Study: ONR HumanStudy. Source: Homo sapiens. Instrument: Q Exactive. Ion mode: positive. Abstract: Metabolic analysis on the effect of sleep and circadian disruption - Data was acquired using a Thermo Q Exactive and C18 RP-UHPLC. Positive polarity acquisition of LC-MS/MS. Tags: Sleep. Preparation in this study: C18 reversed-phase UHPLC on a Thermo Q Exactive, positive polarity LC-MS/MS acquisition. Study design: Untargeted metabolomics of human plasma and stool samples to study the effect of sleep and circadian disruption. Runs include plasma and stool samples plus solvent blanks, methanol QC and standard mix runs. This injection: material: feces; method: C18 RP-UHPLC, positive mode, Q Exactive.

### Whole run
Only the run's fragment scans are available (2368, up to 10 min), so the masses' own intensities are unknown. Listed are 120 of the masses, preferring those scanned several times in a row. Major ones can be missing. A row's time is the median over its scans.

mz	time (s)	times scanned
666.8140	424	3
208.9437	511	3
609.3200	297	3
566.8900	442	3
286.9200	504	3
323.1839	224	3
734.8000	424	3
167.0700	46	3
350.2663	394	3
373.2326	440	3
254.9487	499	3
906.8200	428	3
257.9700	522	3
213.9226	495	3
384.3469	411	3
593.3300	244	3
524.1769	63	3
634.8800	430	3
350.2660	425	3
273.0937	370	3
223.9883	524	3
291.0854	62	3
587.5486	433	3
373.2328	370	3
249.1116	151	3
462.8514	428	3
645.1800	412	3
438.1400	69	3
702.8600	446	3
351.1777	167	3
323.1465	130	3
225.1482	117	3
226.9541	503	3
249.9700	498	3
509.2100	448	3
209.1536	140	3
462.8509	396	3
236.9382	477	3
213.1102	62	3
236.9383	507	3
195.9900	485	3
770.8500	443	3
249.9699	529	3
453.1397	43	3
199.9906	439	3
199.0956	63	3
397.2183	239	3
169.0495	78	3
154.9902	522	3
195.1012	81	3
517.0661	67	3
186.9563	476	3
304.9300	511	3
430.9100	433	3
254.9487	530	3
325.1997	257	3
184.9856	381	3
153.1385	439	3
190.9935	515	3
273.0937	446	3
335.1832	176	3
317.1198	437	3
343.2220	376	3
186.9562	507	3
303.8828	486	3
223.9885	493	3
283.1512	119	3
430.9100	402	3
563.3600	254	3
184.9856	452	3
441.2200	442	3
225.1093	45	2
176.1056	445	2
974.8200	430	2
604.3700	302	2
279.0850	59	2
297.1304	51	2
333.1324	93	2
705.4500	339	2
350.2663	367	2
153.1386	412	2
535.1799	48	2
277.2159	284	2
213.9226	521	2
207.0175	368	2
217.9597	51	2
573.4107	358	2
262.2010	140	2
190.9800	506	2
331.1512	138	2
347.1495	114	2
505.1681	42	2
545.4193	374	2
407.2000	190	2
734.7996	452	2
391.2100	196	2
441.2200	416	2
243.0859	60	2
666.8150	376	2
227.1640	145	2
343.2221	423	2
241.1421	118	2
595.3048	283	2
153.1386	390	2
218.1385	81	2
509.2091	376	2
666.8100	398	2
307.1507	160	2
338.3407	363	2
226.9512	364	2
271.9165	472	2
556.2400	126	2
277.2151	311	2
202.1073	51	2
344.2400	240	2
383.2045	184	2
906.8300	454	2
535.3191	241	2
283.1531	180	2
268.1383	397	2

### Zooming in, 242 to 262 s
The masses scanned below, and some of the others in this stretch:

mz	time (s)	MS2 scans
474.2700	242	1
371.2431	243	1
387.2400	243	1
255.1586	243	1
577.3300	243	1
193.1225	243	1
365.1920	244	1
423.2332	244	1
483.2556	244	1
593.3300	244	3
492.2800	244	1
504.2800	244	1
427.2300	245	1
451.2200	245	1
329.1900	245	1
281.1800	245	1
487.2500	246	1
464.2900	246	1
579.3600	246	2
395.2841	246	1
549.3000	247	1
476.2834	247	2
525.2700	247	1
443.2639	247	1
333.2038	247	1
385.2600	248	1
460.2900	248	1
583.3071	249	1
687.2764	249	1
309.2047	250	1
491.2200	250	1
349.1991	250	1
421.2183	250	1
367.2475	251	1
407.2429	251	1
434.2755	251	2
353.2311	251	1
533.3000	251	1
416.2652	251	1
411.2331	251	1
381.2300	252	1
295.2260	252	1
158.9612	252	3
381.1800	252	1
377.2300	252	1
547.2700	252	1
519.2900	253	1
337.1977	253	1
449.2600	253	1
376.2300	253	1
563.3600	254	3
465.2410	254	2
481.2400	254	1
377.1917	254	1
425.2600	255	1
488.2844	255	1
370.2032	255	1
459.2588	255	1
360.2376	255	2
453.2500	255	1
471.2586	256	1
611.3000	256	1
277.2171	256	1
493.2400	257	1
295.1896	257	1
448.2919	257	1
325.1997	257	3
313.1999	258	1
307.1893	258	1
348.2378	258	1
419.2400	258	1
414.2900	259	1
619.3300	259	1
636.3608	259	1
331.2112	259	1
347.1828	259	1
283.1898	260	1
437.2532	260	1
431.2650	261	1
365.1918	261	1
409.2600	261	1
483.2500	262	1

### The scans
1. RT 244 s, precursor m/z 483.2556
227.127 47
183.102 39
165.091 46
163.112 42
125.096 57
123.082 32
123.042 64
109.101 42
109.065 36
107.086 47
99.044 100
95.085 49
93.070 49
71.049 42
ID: Fragments with one fitting formula: 109.101 C8H13+, 107.086 C8H11+, 95.085 C7H11+, 93.070 C7H9+.

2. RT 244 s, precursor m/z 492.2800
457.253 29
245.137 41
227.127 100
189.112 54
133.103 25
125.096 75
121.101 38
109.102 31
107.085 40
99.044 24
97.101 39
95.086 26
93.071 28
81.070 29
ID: Fragments with one fitting formula: 109.102 C8H13+, 107.085 C8H11+, 97.101 C7H13+, 95.086 C7H11+, 93.071 C7H9+, 81.070 C6H9+.

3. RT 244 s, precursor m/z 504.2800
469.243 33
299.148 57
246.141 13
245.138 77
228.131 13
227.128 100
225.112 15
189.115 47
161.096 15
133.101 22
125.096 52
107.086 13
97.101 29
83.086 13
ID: Precursor loses H2O + NH3 to 469.243. Fragments with one fitting formula: 133.101 C10H13+, 107.086 C8H11+, 97.101 C7H13+, 83.086 C6H11+.

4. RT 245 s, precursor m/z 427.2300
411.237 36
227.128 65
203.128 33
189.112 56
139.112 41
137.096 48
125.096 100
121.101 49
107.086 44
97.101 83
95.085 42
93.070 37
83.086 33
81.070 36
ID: Fragments with one fitting formula: 107.086 C8H11+, 97.101 C7H13+, 95.085 C7H11+, 93.070 C7H9+, 83.086 C6H11+, 81.070 C6H9+. Formula candidates: C22H35O8+ 0.29. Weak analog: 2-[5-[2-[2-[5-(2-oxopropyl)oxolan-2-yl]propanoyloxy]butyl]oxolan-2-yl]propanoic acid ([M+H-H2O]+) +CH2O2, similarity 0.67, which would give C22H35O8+.

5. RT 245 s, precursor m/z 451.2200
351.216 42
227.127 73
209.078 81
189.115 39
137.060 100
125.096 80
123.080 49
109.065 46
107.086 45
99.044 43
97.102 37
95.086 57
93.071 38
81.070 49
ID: Fragments with one fitting formula: 107.086 C8H11+, 97.102 C7H13+, 95.086 C7H11+, 93.071 C7H9+, 81.070 C6H9+.

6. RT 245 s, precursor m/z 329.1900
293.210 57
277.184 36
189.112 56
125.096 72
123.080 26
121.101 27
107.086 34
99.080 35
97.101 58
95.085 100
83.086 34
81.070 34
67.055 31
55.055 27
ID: Formula candidates: C24H25O+ 0.54. Under C24H25O+: fragment formulas: 107.086 C8H11+, 99.080 C6H11O+, 97.101 C7H13+, 95.085 C7H11+, 83.086 C6H11+, 81.070 C6H9+, 67.055 C5H7+, 55.055 C4H7+.

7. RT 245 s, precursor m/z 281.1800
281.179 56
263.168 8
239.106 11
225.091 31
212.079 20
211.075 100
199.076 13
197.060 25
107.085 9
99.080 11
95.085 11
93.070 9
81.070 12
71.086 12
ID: Fragments with one fitting formula: 107.085 C8H11+, 95.085 C7H11+, 93.070 C7H9+, 81.070 C6H9+, 71.086 C5H11+.

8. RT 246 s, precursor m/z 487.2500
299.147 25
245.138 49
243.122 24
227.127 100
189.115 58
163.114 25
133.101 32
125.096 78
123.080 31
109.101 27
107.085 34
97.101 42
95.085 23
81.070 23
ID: Best ion formula, uncertain: C24H39O10+.
Assigned peaks: m/z 81.070 C6H9+; m/z 95.085 C7H11+; m/z 97.101 C7H13+; m/z 107.085 C8H11+; m/z 109.101 C8H13+; m/z 133.101 C10H13+; m/z 227.127 C12H19O4+; m/z 243.122 C12H19O5+; m/z 245.138 C12H21O5+; m/z 299.147 C15H23O6+

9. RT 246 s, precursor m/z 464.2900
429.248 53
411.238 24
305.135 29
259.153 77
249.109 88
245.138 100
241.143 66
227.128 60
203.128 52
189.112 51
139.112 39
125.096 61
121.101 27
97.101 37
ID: Fragments with one fitting formula: 97.101 C7H13+.

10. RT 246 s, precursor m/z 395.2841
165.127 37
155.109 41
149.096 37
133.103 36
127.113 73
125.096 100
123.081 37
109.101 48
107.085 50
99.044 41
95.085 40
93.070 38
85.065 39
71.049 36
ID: Fragments with one fitting formula: 109.101 C8H13+, 107.085 C8H11+, 95.085 C7H11+, 93.070 C7H9+.

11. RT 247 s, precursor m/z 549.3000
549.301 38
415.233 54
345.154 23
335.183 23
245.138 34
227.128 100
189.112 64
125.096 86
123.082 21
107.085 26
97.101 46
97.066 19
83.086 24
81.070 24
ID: Best ion formula, uncertain: C28H46NaO9+. Another ion of the same compound would help confirm this. Confidence 0.67.
Assigned peaks: m/z 81.070 C6H9+; m/z 83.086 C6H11+; m/z 97.066 C6H9O+; m/z 97.101 C7H13+; m/z 107.085 C8H11+; m/z 189.112 C9H17O4+; m/z 227.128 C12H19O4+; m/z 245.138 C12H21O5+; m/z 549.301 precursor

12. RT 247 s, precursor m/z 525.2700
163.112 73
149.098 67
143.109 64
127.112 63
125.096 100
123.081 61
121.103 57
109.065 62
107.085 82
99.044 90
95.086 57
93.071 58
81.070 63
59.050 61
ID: Fragments with one fitting formula: 107.085 C8H11+, 95.086 C7H11+, 93.071 C7H9+, 81.070 C6H9+, 59.050 C3H7O+.

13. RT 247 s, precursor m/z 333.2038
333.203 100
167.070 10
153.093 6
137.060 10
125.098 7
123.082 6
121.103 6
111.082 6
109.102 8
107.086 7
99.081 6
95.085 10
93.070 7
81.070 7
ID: Fragments with one fitting formula: 109.102 C8H13+, 107.086 C8H11+, 95.085 C7H11+, 93.070 C7H9+, 81.070 C6H9+.

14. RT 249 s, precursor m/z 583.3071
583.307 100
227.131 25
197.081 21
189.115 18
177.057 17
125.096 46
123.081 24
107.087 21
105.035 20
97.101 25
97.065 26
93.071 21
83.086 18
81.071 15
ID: Fragments with one fitting formula: 107.087 C8H11+, 97.101 C7H13+, 93.071 C7H9+, 83.086 C6H11+, 81.071 C6H9+.

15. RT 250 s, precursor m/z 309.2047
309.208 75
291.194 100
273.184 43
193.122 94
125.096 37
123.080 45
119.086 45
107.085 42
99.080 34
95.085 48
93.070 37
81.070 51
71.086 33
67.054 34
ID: Tentatively the lipid FA 18:4;O2 (C18H28O4, [M+H]+). Confidence 0.56.
Assigned peaks: m/z 67.054 C5H7+; m/z 71.086 C5H11+; m/z 81.070 C6H9+; m/z 93.070 C7H9+; m/z 95.085 C7H11+; m/z 99.080 C6H11O+; m/z 107.085 C8H11+; m/z 119.086 C9H11+; m/z 193.122 C12H17O2+; m/z 273.184 C18H25O2+ (2 H2O lost); m/z 291.194 C18H27O3+ (H2O lost); m/z 309.208 precursor

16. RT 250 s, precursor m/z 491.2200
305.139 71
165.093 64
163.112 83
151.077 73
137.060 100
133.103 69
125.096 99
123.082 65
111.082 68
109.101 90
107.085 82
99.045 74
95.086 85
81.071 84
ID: Fragments with one fitting formula: 111.082 C7H11O+, 109.101 C8H13+, 107.085 C8H11+, 99.045 C5H7O2+, 95.086 C7H11+, 81.071 C6H9+.

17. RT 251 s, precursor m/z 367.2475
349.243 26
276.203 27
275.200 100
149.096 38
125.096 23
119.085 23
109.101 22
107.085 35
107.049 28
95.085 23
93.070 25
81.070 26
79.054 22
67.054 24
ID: Tentatively the lipid MG 18:4;O (C21H34O5, [M+H]+). Confidence 0.68.
Assigned peaks: m/z 67.054 C5H7+; m/z 79.054 C6H7+; m/z 81.070 C6H9+; m/z 93.070 C7H9+; m/z 95.085 C7H11+; m/z 107.049 C7H7O+; m/z 107.085 C8H11+; m/z 109.101 C8H13+; m/z 119.085 C9H11+; m/z 149.096 C10H13O+; m/z 275.200 C18H27O2+ (C3H8O3 lost)

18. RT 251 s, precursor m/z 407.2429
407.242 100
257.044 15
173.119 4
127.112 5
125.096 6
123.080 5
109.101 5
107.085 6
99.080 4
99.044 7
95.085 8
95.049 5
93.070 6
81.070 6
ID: Best ion formula, uncertain: C23H35O6+. Another ion of the same compound would help confirm this. Confidence 0.65.
Assigned peaks: m/z 81.070 C6H9+; m/z 93.070 C7H9+; m/z 95.049 C6H7O+; m/z 95.085 C7H11+; m/z 99.044 C5H7O2+; m/z 99.080 C6H11O+; m/z 107.085 C8H11+; m/z 109.101 C8H13+; m/z 127.112 C8H15O+; m/z 407.242 precursor

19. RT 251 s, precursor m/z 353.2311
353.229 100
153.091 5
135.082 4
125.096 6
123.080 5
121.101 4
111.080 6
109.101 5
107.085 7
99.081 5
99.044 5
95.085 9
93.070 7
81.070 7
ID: C20H33O5+; most likely C20H32O5 as [M+H]+. No structure assigned. This scan alone may not settle the call. Confidence 0.75.
Assigned peaks: m/z 81.070 C6H9+; m/z 93.070 C7H9+; m/z 95.085 C7H11+; m/z 99.044 C5H7O2+; m/z 99.081 C6H11O+; m/z 107.085 C8H11+; m/z 109.101 C8H13+; m/z 111.080 C7H11O+; m/z 153.091 C9H13O2+; m/z 353.229 precursor

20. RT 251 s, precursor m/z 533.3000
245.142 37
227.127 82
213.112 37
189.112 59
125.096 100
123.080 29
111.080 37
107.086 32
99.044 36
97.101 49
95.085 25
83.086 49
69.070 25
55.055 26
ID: Fragments with one fitting formula: 107.086 C8H11+, 97.101 C7H13+, 95.085 C7H11+, 83.086 C6H11+, 69.070 C5H9+, 55.055 C4H7+.

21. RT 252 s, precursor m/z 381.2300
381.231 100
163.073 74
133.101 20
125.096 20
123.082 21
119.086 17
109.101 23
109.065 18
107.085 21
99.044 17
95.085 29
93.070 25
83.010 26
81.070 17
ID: Fragments with one fitting formula: 133.101 C10H13+, 119.086 C9H11+, 109.101 C8H13+, 107.085 C8H11+, 95.085 C7H11+, 93.070 C7H9+, 81.070 C6H9+.

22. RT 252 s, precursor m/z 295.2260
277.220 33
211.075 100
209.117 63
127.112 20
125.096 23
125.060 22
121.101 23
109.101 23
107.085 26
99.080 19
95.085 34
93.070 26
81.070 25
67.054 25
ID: C18H31O3+; most likely C18H30O3 as [M+H]+. No structure assigned. Confidence 0.95.
Assigned peaks: m/z 67.054 C5H7+; m/z 81.070 C6H9+; m/z 93.070 C7H9+; m/z 95.085 C7H11+; m/z 99.080 C6H11O+; m/z 107.085 C8H11+; m/z 109.101 C8H13+; m/z 125.060 C7H9O2+; m/z 127.112 C8H15O+; m/z 209.117 C12H17O3+ (C6H14 lost)

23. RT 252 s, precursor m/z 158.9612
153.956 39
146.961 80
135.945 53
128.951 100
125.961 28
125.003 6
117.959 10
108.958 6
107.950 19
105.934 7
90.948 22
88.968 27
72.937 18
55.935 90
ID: Likely inorganic or metal-containing ion. Confidence 0.80.

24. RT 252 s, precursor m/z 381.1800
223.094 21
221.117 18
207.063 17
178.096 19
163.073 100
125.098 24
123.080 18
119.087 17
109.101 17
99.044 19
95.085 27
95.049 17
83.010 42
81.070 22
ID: Fragments with one fitting formula: 109.101 C8H13+, 95.085 C7H11+, 81.070 C6H9+.

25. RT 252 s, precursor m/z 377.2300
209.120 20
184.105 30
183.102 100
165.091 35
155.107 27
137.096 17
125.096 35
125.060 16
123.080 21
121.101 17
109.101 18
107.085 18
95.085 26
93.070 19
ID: Best ion formula, uncertain: C20H34NaO5+. This scan alone may not settle the call. Confidence 0.75.
Assigned peaks: m/z 93.070 C7H9+; m/z 95.085 C7H11+; m/z 107.085 C8H11+; m/z 109.101 C8H13+; m/z 125.060 C7H9O2+; m/z 137.096 C9H13O+; m/z 155.107 C9H15O2+; m/z 165.091 C10H13O2+; m/z 183.102 C10H15O3+

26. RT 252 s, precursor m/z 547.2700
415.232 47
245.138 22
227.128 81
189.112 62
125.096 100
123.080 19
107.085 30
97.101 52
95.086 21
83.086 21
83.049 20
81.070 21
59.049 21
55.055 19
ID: Fragments with one fitting formula: 107.085 C8H11+, 97.101 C7H13+, 95.086 C7H11+, 83.086 C6H11+, 81.070 C6H9+, 59.049 C3H7O+, 55.055 C4H7+.

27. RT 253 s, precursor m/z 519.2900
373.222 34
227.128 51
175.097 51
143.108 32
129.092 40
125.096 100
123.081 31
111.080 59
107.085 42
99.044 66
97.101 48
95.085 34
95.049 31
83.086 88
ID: C27H44NaO8+; most likely C27H44O8 as [M+Na]+. No structure assigned. Confidence 0.76.
Assigned peaks: m/z 83.086 C6H11+; m/z 95.049 C6H7O+; m/z 95.085 C7H11+; m/z 97.101 C7H13+; m/z 99.044 C5H7O2+; m/z 107.085 C8H11+; m/z 111.080 C7H11O+; m/z 175.097 C8H15O4+; m/z 227.128 C12H19O4+

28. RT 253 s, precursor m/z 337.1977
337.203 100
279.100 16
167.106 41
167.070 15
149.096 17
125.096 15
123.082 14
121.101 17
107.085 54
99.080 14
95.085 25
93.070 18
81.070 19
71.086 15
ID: Best ion formula, uncertain: C19H29O5+. This scan alone may not settle the call. Confidence 0.85.
Assigned peaks: m/z 71.086 C5H11+; m/z 81.070 C6H9+; m/z 93.070 C7H9+; m/z 95.085 C7H11+; m/z 99.080 C6H11O+; m/z 107.085 C8H11+; m/z 149.096 C10H13O+; m/z 167.070 C9H11O3+; m/z 167.106 C10H15O2+; m/z 337.203 precursor

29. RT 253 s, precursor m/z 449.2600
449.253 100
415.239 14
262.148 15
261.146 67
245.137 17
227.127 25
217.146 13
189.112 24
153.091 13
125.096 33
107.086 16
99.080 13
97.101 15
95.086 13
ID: Fragments with one fitting formula: 107.086 C8H11+, 97.101 C7H13+, 95.086 C7H11+.

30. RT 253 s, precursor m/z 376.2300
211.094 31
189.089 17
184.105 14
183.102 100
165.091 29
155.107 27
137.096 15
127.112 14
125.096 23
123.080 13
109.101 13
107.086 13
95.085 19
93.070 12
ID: Fragments with one fitting formula: 109.101 C8H13+, 107.086 C8H11+, 95.085 C7H11+, 93.070 C7H9+.

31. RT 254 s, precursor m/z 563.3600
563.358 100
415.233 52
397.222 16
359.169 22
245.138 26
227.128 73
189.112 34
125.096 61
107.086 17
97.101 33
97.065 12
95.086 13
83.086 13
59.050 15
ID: Fragments with one fitting formula: 107.086 C8H11+, 97.101 C7H13+, 95.086 C7H11+, 83.086 C6H11+, 59.050 C3H7O+. Formula candidates: C32H51O8+ 0.19.

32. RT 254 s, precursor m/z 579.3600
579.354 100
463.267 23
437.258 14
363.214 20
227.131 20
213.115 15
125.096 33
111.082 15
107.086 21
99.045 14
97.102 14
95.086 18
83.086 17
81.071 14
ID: Fragments with one fitting formula: 111.082 C7H11O+, 107.086 C8H11+, 99.045 C5H7O2+, 97.102 C7H13+, 95.086 C7H11+, 83.086 C6H11+, 81.071 C6H9+.

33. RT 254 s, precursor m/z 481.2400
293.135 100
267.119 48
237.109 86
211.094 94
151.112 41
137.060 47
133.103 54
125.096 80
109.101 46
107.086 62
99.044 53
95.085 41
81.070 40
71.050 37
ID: Fragments with one fitting formula: 109.101 C8H13+, 107.086 C8H11+, 95.085 C7H11+, 81.070 C6H9+, 71.050 C4H7O+.

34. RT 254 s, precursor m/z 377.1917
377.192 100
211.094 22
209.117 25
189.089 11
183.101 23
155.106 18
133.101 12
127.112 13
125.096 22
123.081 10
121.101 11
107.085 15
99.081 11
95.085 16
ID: Best ion formula, uncertain: C19H30NaO6+. Another ion of the same compound would help confirm this. Confidence 0.83.
Assigned peaks: m/z 95.085 C7H11+; m/z 99.081 C6H11O+; m/z 107.085 C8H11+; m/z 127.112 C8H15O+; m/z 133.101 C10H13+; m/z 155.106 C9H15O2+; m/z 183.101 C10H15O3+; m/z 189.089 C10H14NaO2+; m/z 209.117 C12H17O3+; m/z 211.094 C9H16NaO4+; m/z 377.192 precursor

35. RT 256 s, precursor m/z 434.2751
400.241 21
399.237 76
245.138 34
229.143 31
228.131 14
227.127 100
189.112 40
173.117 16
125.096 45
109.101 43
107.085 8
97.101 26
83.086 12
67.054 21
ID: C21H40NO8+; most likely C21H36O8 as [M+NH4]+. No structure assigned. Confidence 0.98.
Assigned peaks: m/z 67.054 C5H7+; m/z 83.086 C6H11+; m/z 97.101 C7H13+; m/z 107.085 C8H11+; m/z 109.101 C8H13+; m/z 173.117 C9H17O3+; m/z 189.112 C9H17O4+; m/z 227.127 C12H19O4+; m/z 229.143 C12H21O4+; m/z 245.138 C12H21O5+; m/z 399.237 C21H35O7+ (H2O + NH3 lost)

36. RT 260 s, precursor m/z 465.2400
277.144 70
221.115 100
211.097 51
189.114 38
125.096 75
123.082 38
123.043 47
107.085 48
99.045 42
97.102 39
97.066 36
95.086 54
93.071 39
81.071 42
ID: Fragments with one fitting formula: 107.085 C8H11+, 99.045 C5H7O2+, 97.102 C7H13+, 97.066 C6H9O+, 95.086 C7H11+, 93.071 C7H9+, 81.071 C6H9+.

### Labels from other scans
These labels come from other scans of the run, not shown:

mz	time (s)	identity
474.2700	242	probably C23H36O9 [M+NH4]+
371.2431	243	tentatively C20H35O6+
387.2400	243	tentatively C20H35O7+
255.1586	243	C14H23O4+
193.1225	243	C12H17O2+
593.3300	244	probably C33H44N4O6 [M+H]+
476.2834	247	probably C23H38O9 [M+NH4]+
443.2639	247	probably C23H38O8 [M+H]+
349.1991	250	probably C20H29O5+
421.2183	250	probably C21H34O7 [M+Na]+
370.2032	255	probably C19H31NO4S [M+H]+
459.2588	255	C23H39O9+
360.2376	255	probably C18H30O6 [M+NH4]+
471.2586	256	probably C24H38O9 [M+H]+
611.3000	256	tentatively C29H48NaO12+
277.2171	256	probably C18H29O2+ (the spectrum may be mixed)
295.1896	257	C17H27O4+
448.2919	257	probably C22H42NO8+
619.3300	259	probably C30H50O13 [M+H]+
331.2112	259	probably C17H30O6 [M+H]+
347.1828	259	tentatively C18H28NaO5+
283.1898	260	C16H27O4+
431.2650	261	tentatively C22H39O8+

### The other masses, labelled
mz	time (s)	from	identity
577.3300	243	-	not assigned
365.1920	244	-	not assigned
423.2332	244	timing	probably [M+H-2H2O]+ of the molecule that gives 476.2834 (C23H38O9)
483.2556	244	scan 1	not assigned
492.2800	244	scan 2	not assigned
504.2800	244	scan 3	not assigned
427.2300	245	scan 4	not assigned
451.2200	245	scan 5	not assigned
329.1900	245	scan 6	not assigned
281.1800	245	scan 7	not assigned
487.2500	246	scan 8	tentatively C24H39O10+
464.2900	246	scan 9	not assigned
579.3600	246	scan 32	not assigned
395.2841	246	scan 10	not assigned
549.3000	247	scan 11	tentatively C28H46NaO9+
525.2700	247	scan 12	not assigned
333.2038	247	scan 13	not assigned
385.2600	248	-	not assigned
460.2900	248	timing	probably [M+NH4]+ of the molecule that gives 443.2639 (C23H38O8)
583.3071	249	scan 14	not assigned
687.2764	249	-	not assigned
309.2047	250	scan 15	tentatively FA 18:4;O2, C18H28O4 [M+H]+
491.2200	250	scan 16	not assigned
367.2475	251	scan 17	tentatively MG 18:4;O, C21H34O5 [M+H]+
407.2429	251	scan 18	tentatively C23H35O6+
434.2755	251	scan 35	probably C21H36O8 [M+NH4]+
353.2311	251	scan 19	probably C20H32O5 [M+H]+
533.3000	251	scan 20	not assigned
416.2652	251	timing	probably [M+NH4]+ of the molecule that gives 421.2183 (C21H34O7)
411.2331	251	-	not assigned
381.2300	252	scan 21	not assigned
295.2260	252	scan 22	probably C18H30O3 [M+H]+
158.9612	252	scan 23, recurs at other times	probably an inorganic or metal-containing ion (perhaps background, or a peak's tail)
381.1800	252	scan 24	not assigned
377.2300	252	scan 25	tentatively C20H34NaO5+
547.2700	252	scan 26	not assigned
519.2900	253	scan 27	probably C27H44O8 [M+Na]+
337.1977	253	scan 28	tentatively C19H29O5+
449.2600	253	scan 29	not assigned
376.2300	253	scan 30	not assigned
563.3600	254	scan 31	not assigned
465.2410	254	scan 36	not assigned
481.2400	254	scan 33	not assigned
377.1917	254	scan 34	tentatively C19H30NaO6+
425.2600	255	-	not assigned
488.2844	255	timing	probably [M+NH4]+ of the molecule that gives 471.2586 (C24H38O9)
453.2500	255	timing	probably [M+H-H2O]+ of the molecule that gives 471.2586 (C24H38O9)
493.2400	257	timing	probably [M+Na]+ of the molecule that gives 471.2586 (C24H38O9)
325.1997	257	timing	probably [M+H-H2O]+ of the molecule that gives 360.2376 (C18H30O6)
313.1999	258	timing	probably [M+H-H2O]+ of the molecule that gives 331.2112 (C17H30O6)
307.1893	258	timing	probably [M+H-2H2O]+ of the molecule that gives 360.2376 (C18H30O6)
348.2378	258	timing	probably [M+NH4]+ of the molecule that gives 331.2112 (C17H30O6)
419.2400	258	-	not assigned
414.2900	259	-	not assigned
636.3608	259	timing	probably [M+NH4]+ of the molecule that gives 619.3300 (C30H50O13)
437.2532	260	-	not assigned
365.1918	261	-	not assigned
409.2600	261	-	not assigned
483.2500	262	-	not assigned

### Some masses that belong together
- At 247 s, 2 masses probably come from one molecule, C23H38O9: 476.2834 [M+NH4]+ and 423.2332 [M+H-2H2O]+.
- At 247 s, 2 masses probably come from one molecule, C23H38O8: 443.2639 [M+H]+ and 460.2900 [M+NH4]+.
- At 250 s, 2 masses probably come from one molecule, C21H34O7: 421.2183 [M+Na]+ and 416.2652 [M+NH4]+.
- At 255 s, 3 masses probably come from one molecule, C18H30O6: 360.2376 [M+NH4]+, 325.1997 [M+H-H2O]+ and 307.1893 [M+H-2H2O]+.
- At 256 s, 4 masses probably come from one molecule, C24H38O9: 471.2586 [M+H]+, 493.2400 [M+Na]+, 488.2844 [M+NH4]+ and 453.2500 [M+H-H2O]+.
- At 259 s, 2 masses probably come from one molecule, C30H50O13: 619.3300 [M+H]+ and 636.3608 [M+NH4]+.
- At 259 s, 3 masses probably come from one molecule, C17H30O6: 331.2112 [M+H]+, 348.2378 [M+NH4]+ and 313.1999 [M+H-H2O]+.